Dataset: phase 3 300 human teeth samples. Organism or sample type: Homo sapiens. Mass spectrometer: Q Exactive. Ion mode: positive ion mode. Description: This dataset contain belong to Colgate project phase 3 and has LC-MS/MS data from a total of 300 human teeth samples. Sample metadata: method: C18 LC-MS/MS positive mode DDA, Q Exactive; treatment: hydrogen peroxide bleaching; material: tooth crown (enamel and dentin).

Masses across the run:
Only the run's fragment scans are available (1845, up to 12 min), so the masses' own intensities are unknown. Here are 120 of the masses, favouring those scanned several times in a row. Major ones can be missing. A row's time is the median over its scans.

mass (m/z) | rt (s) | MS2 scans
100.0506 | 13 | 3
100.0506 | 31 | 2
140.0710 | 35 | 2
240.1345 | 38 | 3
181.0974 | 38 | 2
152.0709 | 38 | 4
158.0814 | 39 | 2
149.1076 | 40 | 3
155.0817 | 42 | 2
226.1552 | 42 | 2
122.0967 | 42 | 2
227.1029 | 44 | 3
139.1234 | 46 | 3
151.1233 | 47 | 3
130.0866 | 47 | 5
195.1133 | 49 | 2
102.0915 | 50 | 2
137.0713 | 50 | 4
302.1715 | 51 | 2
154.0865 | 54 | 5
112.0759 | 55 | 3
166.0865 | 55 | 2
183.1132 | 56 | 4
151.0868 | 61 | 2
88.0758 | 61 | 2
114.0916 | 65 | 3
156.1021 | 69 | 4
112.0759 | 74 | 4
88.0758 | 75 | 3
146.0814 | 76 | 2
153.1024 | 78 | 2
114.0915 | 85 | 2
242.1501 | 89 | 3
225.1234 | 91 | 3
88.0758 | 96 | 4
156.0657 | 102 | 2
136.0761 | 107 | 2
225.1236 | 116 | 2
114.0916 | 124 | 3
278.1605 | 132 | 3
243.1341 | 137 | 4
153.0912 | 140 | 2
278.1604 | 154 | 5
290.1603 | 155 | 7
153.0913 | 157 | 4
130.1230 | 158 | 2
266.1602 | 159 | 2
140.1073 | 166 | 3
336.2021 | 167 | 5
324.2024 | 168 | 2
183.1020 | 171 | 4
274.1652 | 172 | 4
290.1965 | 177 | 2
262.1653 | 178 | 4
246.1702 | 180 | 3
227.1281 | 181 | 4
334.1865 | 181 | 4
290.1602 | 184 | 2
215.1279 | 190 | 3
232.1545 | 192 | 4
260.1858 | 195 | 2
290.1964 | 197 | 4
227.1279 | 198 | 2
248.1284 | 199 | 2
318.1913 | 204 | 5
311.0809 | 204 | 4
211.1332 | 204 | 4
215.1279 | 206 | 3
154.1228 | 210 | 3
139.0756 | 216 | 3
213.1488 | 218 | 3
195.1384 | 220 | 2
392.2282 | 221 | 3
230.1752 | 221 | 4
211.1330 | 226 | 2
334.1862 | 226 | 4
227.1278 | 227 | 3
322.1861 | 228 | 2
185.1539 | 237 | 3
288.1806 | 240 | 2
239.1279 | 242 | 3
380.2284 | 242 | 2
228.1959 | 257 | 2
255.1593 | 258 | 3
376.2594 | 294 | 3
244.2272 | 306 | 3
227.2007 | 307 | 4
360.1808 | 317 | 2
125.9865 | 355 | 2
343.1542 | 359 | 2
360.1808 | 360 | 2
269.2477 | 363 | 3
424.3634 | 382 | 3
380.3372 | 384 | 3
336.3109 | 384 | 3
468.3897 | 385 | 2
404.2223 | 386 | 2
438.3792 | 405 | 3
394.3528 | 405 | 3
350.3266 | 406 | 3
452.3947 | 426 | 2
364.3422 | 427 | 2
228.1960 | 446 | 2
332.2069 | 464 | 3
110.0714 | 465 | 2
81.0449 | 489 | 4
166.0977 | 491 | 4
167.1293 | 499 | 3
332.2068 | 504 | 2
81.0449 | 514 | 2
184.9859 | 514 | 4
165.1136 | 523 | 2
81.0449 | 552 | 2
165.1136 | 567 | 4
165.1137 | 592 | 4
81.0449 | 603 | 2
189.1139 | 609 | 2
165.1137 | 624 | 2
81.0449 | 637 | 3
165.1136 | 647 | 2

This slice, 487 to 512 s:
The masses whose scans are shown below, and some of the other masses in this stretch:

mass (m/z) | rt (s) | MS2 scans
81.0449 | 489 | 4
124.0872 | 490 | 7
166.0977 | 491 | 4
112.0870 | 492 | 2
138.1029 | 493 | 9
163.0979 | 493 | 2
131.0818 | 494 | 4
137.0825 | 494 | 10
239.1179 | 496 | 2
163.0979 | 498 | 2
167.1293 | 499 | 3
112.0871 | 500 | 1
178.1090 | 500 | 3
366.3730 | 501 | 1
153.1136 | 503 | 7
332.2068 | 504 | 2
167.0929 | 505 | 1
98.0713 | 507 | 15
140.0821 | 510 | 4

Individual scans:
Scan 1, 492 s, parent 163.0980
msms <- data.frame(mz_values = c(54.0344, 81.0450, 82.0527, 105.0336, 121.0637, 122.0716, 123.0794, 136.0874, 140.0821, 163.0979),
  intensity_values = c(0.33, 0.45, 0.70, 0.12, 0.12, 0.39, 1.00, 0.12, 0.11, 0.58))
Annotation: Composition C8H11N4+; not identified further. (p = 1.00).
Peak formulas, by exact mass: 163.0979 = C8H11N4+ precursor; 136.0874 = C7H10N3+ (loss of HCN); 123.0794 = C6H9N3+•; 122.0716 = C6H8N3+ (loss of C2H3N); 121.0637 = C6H7N3+•; 81.0450 = C4H5N2+ (loss of C4H6N2); 54.0344 = C3H4N+

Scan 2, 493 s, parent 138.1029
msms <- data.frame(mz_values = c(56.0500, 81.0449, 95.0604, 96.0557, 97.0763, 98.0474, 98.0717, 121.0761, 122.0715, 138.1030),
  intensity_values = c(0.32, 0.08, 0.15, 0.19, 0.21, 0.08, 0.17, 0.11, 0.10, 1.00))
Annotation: Composition C7H12N3+; not identified further. (p = 0.99).
Peak formulas, by exact mass: 138.1030 = C7H12N3+ precursor; 122.0715 = C6H8N3+ (loss of CH4); 121.0761 = C7H9N2+ (loss of NH3); 98.0717 = C4H8N3+ (loss of C3H4); 97.0763 = C5H9N2+ (loss of C2H3N); 96.0557 = C4H6N3+ (loss of C3H6); 95.0604 = C5H7N2+ (loss of C2H5N); 81.0449 = C4H5N2+ (loss of C3H7N); 56.0500 = C3H6N+ (loss of C4H6N2)

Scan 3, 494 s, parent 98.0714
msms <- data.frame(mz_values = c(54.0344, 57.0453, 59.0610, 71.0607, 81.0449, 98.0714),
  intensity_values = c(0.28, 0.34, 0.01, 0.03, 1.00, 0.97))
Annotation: Composition C4H8N3+; not identified further. (p = 1.00).
Peak formulas, by exact mass: 98.0714 = C4H8N3+ precursor; 81.0449 = C4H5N2+ (loss of NH3); 57.0453 = C2H5N2+ (loss of C2H3N); 54.0344 = C3H4N+ (loss of CH4N2)

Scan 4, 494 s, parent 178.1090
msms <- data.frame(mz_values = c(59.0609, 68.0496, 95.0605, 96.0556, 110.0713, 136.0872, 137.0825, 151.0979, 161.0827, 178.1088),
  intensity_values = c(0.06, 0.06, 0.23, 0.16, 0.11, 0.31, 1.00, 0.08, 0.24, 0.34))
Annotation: Composition C8H12N5+; not identified further. (p = 1.00).
Peak formulas, by exact mass: 178.1088 = C8H12N5+ precursor; 161.0827 = C8H9N4+ (loss of NH3); 151.0979 = C7H11N4+ (loss of HCN); 137.0825 = C6H9N4+ (loss of C2H3N); 136.0872 = C7H10N3+ (loss of CH2N2); 110.0713 = C5H8N3+ (loss of C3H4N2); 96.0556 = C4H6N3+ (loss of C4H6N2); 95.0605 = C5H7N2+ (loss of C3H5N3); 68.0496 = C4H6N+; 59.0609 = C2H7N2+

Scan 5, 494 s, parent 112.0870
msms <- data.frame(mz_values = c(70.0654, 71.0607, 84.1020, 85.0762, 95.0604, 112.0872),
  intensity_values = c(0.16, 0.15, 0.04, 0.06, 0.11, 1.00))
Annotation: Composition C5H10N3+; not identified further. (p = 1.00).
Peak formulas, by exact mass: 112.0872 = C5H10N3+ precursor; 95.0604 = C5H7N2+ (loss of NH3); 85.0762 = C4H9N2+ (loss of HCN); 71.0607 = C3H7N2+ (loss of C2H3N); 70.0654 = C4H8N+ (loss of CH2N2)

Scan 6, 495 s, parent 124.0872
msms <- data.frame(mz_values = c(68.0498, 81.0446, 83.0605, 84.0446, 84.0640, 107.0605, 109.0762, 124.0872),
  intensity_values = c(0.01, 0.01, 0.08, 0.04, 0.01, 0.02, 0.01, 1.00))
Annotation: Composition C6H10N3+; not identified further. (p = 0.96).
Peak formulas, by exact mass: 124.0872 = C6H10N3+ precursor; 107.0605 = C6H7N2+ (loss of NH3); 83.0605 = C4H7N2+ (loss of C2H3N); 81.0446 = C4H5N2+ (loss of C2H5N); 68.0498 = C4H6N+ (loss of C2H4N2)

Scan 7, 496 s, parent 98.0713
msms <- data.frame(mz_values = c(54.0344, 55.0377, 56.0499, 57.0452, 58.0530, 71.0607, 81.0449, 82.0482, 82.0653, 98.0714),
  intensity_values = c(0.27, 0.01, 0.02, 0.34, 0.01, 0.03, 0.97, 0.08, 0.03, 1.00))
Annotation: Composition C4H8N3+; not identified further. (p = 1.00).
Peak formulas, by exact mass: 98.0714 = C4H8N3+ precursor; 81.0449 = C4H5N2+ (loss of NH3); 57.0452 = C2H5N2+ (loss of C2H3N); 54.0344 = C3H4N+ (loss of CH4N2)

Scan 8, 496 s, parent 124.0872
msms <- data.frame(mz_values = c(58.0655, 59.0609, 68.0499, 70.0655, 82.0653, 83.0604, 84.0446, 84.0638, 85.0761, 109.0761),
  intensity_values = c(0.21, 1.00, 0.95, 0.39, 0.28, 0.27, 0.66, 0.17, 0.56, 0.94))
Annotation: Composition C6H10N3+; not identified further. (p = 0.94).
Peak formulas, by exact mass: 85.0761 = C4H9N2+ (loss of C2HN); 83.0604 = C4H7N2+ (loss of C2H3N); 82.0653 = C5H8N+ (loss of CH2N2); 70.0655 = C4H8N+ (loss of C2H2N2); 68.0499 = C4H6N+ (loss of C2H4N2); 59.0609 = C2H7N2+ (loss of C4H3N); 58.0655 = C3H8N+ (loss of C3H2N2)

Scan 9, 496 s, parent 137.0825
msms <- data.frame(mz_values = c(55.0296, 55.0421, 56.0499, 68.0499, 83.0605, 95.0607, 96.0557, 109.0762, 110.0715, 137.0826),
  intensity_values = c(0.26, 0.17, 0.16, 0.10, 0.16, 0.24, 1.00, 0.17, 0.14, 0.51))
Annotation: Composition C6H9N4+; not identified further. (p = 0.99).
Peak formulas, by exact mass: 137.0826 = C6H9N4+ precursor; 110.0715 = C5H8N3+ (loss of HCN); 96.0557 = C4H6N3+ (loss of C2H3N); 95.0607 = C5H7N2+ (loss of CH2N2); 83.0605 = C4H7N2+ (loss of C2H2N2); 68.0499 = C4H6N+ (loss of C2H3N3); 56.0499 = C3H6N+ (loss of C3H3N3); 55.0296 = C2H3N2+ (loss of C4H6N2)

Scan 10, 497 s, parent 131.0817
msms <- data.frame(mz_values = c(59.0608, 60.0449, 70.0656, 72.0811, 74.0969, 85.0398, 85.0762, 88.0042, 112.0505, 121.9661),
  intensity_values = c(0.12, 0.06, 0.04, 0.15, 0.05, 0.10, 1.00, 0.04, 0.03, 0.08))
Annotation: Likely formula C5H10N2O2 ([M+H]+, ion C5H11N2O2+). (p = 0.85).
Peak formulas, by exact mass: 85.0762 = C4H9N2+ (loss of CH2O2); 85.0398 = C3H5N2O+ (loss of C2H6O); 72.0811 = C4H10N+ (loss of CHNO2); 70.0656 = C4H8N+ (loss of CH3NO2); 60.0449 = C2H6NO+ (loss of C3H5NO); 59.0608 = C2H7N2+ (loss of C3H4O2)
Candidates for C5H10N2O2 [M+H]+, with the chance of each: O=C(O)C1CCCNN1: 0.20; 1-amino-l-proline, NN1CCCC1C(=O)O: 0.06; piperazine-2-carboxylic acid, O=C(O)C1CNCCN1: 0.05; not listed: 0.69

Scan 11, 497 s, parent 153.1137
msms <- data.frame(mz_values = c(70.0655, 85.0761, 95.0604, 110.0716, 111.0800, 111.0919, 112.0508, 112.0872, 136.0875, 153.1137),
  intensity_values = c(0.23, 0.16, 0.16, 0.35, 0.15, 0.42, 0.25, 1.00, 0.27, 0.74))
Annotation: Composition C7H13N4+; not identified further. (p = 0.98).
Peak formulas, by exact mass: 153.1137 = C7H13N4+ precursor; 136.0875 = C7H10N3+ (loss of NH3); 112.0872 = C5H10N3+ (loss of C2H3N); 111.0919 = C6H11N2+ (loss of CH2N2); 110.0716 = C5H8N3+ (loss of C2H5N); 95.0604 = C5H7N2+ (loss of C2H6N2); 85.0761 = C4H9N2+ (loss of C3H4N2); 70.0655 = C4H8N+ (loss of C3H5N3)

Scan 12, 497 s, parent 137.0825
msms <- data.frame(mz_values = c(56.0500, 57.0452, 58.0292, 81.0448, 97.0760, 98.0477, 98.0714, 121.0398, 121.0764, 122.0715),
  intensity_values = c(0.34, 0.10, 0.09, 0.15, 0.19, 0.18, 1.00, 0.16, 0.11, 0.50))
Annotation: Composition C6H9N4+; not identified further. (p = 0.99).
Peak formulas, by exact mass: 98.0714 = C4H8N3+ (loss of C2HN); 97.0760 = C5H9N2+ (loss of CN2); 81.0448 = C4H5N2+ (loss of C2H4N2); 57.0452 = C2H5N2+ (loss of C4H4N2); 56.0500 = C3H6N+ (loss of C3H3N3)

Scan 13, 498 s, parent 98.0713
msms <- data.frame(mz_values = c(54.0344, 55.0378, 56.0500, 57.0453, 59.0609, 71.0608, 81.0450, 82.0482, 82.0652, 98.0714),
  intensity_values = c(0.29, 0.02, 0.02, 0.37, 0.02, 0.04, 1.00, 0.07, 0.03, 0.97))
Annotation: Composition C4H8N3+; not identified further. (p = 1.00).
Peak formulas, by exact mass: 98.0714 = C4H8N3+ precursor; 81.0450 = C4H5N2+ (loss of NH3); 57.0453 = C2H5N2+ (loss of C2H3N); 54.0344 = C3H4N+ (loss of CH4N2)

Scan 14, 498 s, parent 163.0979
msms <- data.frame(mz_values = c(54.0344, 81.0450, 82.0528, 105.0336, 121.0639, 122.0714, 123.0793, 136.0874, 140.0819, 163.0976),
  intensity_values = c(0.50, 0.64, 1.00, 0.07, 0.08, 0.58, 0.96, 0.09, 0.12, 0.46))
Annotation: Composition C8H11N4+; not identified further. (p = 1.00).
Peak formulas, by exact mass: 163.0976 = C8H11N4+ precursor; 136.0874 = C7H10N3+ (loss of HCN); 123.0793 = C6H9N3+•; 122.0714 = C6H8N3+ (loss of C2H3N); 81.0450 = C4H5N2+ (loss of C4H6N2); 54.0344 = C3H4N+

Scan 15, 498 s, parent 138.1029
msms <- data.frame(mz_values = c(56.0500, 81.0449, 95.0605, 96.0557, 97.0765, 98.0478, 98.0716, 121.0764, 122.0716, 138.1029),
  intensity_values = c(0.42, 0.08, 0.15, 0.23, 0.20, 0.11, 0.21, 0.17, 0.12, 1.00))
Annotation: Composition C7H12N3+; not identified further. (p = 0.99).
Peak formulas, by exact mass: 138.1029 = C7H12N3+ precursor; 122.0716 = C6H8N3+ (loss of CH4); 121.0764 = C7H9N2+ (loss of NH3); 98.0716 = C4H8N3+ (loss of C3H4); 97.0765 = C5H9N2+ (loss of C2H3N); 96.0557 = C4H6N3+ (loss of C3H6); 95.0605 = C5H7N2+ (loss of C2H5N); 81.0449 = C4H5N2+ (loss of C3H7N); 56.0500 = C3H6N+ (loss of C4H6N2)

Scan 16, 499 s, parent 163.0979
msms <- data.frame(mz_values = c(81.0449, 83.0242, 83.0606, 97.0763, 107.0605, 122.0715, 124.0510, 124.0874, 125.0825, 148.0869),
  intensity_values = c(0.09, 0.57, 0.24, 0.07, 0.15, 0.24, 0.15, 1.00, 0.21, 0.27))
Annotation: Composition C8H11N4+; not identified further. (p = 0.98).
Peak formulas, by exact mass: 125.0825 = C5H9N4+ (loss of C3H2); 124.0874 = C6H10N3+ (loss of C2HN); 122.0715 = C6H8N3+ (loss of C2H3N); 107.0605 = C6H7N2+ (loss of C2H4N2); 97.0763 = C5H9N2+ (loss of C3H2N2); 83.0606 = C4H7N2+ (loss of C4H4N2); 81.0449 = C4H5N2+ (loss of C4H6N2)

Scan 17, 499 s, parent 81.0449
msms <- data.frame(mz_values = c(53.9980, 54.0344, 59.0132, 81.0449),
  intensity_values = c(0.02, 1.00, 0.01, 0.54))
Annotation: Composition C4H5N2+; not identified further. Possibly formed in the source. (p = 0.99).
Peak formulas, by exact mass: 81.0449 = C4H5N2+ precursor; 54.0344 = C3H4N+ (loss of HCN)

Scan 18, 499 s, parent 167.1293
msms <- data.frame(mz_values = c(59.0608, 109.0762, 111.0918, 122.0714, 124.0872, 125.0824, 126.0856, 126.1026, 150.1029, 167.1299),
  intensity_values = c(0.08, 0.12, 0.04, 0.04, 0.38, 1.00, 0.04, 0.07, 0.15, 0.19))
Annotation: Likely formula C8H14N4 ([M+H]+, ion C8H15N4+). (p = 0.87).
Peak formulas, by exact mass: 167.1299 = C8H15N4+ precursor; 150.1029 = C8H12N3+ (loss of NH3); 126.1026 = C6H12N3+ (loss of C2H3N); 125.0824 = C5H9N4+ (loss of C3H6); 124.0872 = C6H10N3+ (loss of C2H5N); 122.0714 = C6H8N3+ (loss of C2H7N); 111.0918 = C6H11N2+ (loss of C2H4N2); 109.0762 = C6H9N2+ (loss of C2H6N2); 59.0608 = C2H7N2+

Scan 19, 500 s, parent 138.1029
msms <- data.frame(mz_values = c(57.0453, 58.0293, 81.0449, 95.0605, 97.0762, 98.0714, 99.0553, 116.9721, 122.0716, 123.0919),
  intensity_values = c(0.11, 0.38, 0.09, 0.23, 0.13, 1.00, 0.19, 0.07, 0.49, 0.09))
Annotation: Composition C7H12N3+; not identified further. (p = 0.99).
Peak formulas, by exact mass: 122.0716 = C6H8N3+ (loss of CH4); 98.0714 = C4H8N3+ (loss of C3H4); 97.0762 = C5H9N2+ (loss of C2H3N); 95.0605 = C5H7N2+ (loss of C2H5N); 81.0449 = C4H5N2+ (loss of C3H7N); 57.0453 = C2H5N2+ (loss of C5H7N)

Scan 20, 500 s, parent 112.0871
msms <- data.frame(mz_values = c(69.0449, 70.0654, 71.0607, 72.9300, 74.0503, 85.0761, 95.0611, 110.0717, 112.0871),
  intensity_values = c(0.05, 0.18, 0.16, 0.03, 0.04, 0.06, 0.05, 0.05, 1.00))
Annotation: Composition C5H10N3+; not identified further. (p = 1.00).
Peak formulas, by exact mass: 112.0871 = C5H10N3+ precursor; 95.0611 = C5H7N2+ (loss of NH3); 85.0761 = C4H9N2+ (loss of HCN); 71.0607 = C3H7N2+ (loss of C2H3N); 70.0654 = C4H8N+ (loss of CH2N2); 69.0449 = C3H5N2+ (loss of C2H5N)

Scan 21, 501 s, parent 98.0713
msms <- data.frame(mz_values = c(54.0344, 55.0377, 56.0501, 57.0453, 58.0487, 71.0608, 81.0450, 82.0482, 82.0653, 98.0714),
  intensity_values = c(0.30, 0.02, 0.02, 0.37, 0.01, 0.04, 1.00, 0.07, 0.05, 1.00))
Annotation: Composition C4H8N3+; not identified further. (p = 1.00).
Peak formulas, by exact mass: 98.0714 = C4H8N3+ precursor; 81.0450 = C4H5N2+ (loss of NH3); 57.0453 = C2H5N2+ (loss of C2H3N); 54.0344 = C3H4N+ (loss of CH4N2)

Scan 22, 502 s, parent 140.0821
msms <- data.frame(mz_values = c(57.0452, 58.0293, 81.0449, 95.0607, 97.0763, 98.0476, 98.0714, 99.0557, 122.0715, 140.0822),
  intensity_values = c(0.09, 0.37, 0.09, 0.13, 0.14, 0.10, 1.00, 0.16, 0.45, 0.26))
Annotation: Likely formula C6H9N3O ([M+H]+, ion C6H10N3O+). (p = 0.84).
Peak formulas, by exact mass: 140.0822 = C6H10N3O+ precursor; 122.0715 = C6H8N3+ (loss of H2O); 99.0557 = C4H7N2O+ (loss of C2H3N); 98.0714 = C4H8N3+ (loss of C2H2O); 97.0763 = C5H9N2+ (loss of HNCO); 95.0607 = C5H7N2+ (loss of CH3NO); 81.0449 = C4H5N2+ (loss of C2H5NO); 58.0293 = C2H4NO+ (loss of C4H6N2); 57.0452 = C2H5N2+ (loss of C4H5NO)

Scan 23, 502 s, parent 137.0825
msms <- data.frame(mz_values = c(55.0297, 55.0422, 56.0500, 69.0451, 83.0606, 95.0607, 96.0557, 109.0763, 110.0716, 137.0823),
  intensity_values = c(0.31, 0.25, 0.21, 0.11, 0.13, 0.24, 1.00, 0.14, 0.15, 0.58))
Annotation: Composition C6H9N4+; not identified further. (p = 0.99).
Peak formulas, by exact mass: 137.0823 = C6H9N4+ precursor; 110.0716 = C5H8N3+ (loss of HCN); 96.0557 = C4H6N3+ (loss of C2H3N); 95.0607 = C5H7N2+ (loss of CH2N2); 83.0606 = C4H7N2+ (loss of C2H2N2); 69.0451 = C3H5N2+ (loss of C3H4N2); 56.0500 = C3H6N+ (loss of C3H3N3); 55.0297 = C2H3N2+ (loss of C4H6N2)

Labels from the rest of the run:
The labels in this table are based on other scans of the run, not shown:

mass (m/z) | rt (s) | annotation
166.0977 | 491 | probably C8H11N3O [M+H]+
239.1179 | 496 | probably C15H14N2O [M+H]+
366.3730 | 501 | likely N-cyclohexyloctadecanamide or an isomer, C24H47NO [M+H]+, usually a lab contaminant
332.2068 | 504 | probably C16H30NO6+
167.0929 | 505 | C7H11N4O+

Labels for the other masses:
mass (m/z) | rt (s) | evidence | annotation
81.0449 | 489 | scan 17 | C4H5N2+
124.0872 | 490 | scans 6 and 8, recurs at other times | C6H10N3+ (perhaps background, or a peak's tail)
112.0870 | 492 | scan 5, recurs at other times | C5H10N3+ (perhaps background, or a peak's tail)
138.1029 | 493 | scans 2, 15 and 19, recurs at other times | C7H12N3+ (perhaps background, or a peak's tail)
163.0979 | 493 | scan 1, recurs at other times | C8H11N4+ (perhaps background, or a peak's tail)
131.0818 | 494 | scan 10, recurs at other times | probably C5H10N2O2 [M+H]+ (perhaps background, or a peak's tail)
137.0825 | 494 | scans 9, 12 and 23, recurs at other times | C6H9N4+ (perhaps background, or a peak's tail)
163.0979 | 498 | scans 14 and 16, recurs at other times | C8H11N4+ (perhaps background, or a peak's tail)
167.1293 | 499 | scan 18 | probably C8H14N4 [M+H]+
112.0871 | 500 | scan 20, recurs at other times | C5H10N3+ (perhaps background, or a peak's tail)
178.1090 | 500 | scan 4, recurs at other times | C8H12N5+ (perhaps background, or a peak's tail)
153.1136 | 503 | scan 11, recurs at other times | C7H13N4+ (perhaps background, or a peak's tail)
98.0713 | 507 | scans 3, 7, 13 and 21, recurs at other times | C4H8N3+ (perhaps background, or a peak's tail)
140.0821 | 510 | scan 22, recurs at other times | probably C6H9N3O [M+H]+ (perhaps background, or a peak's tail)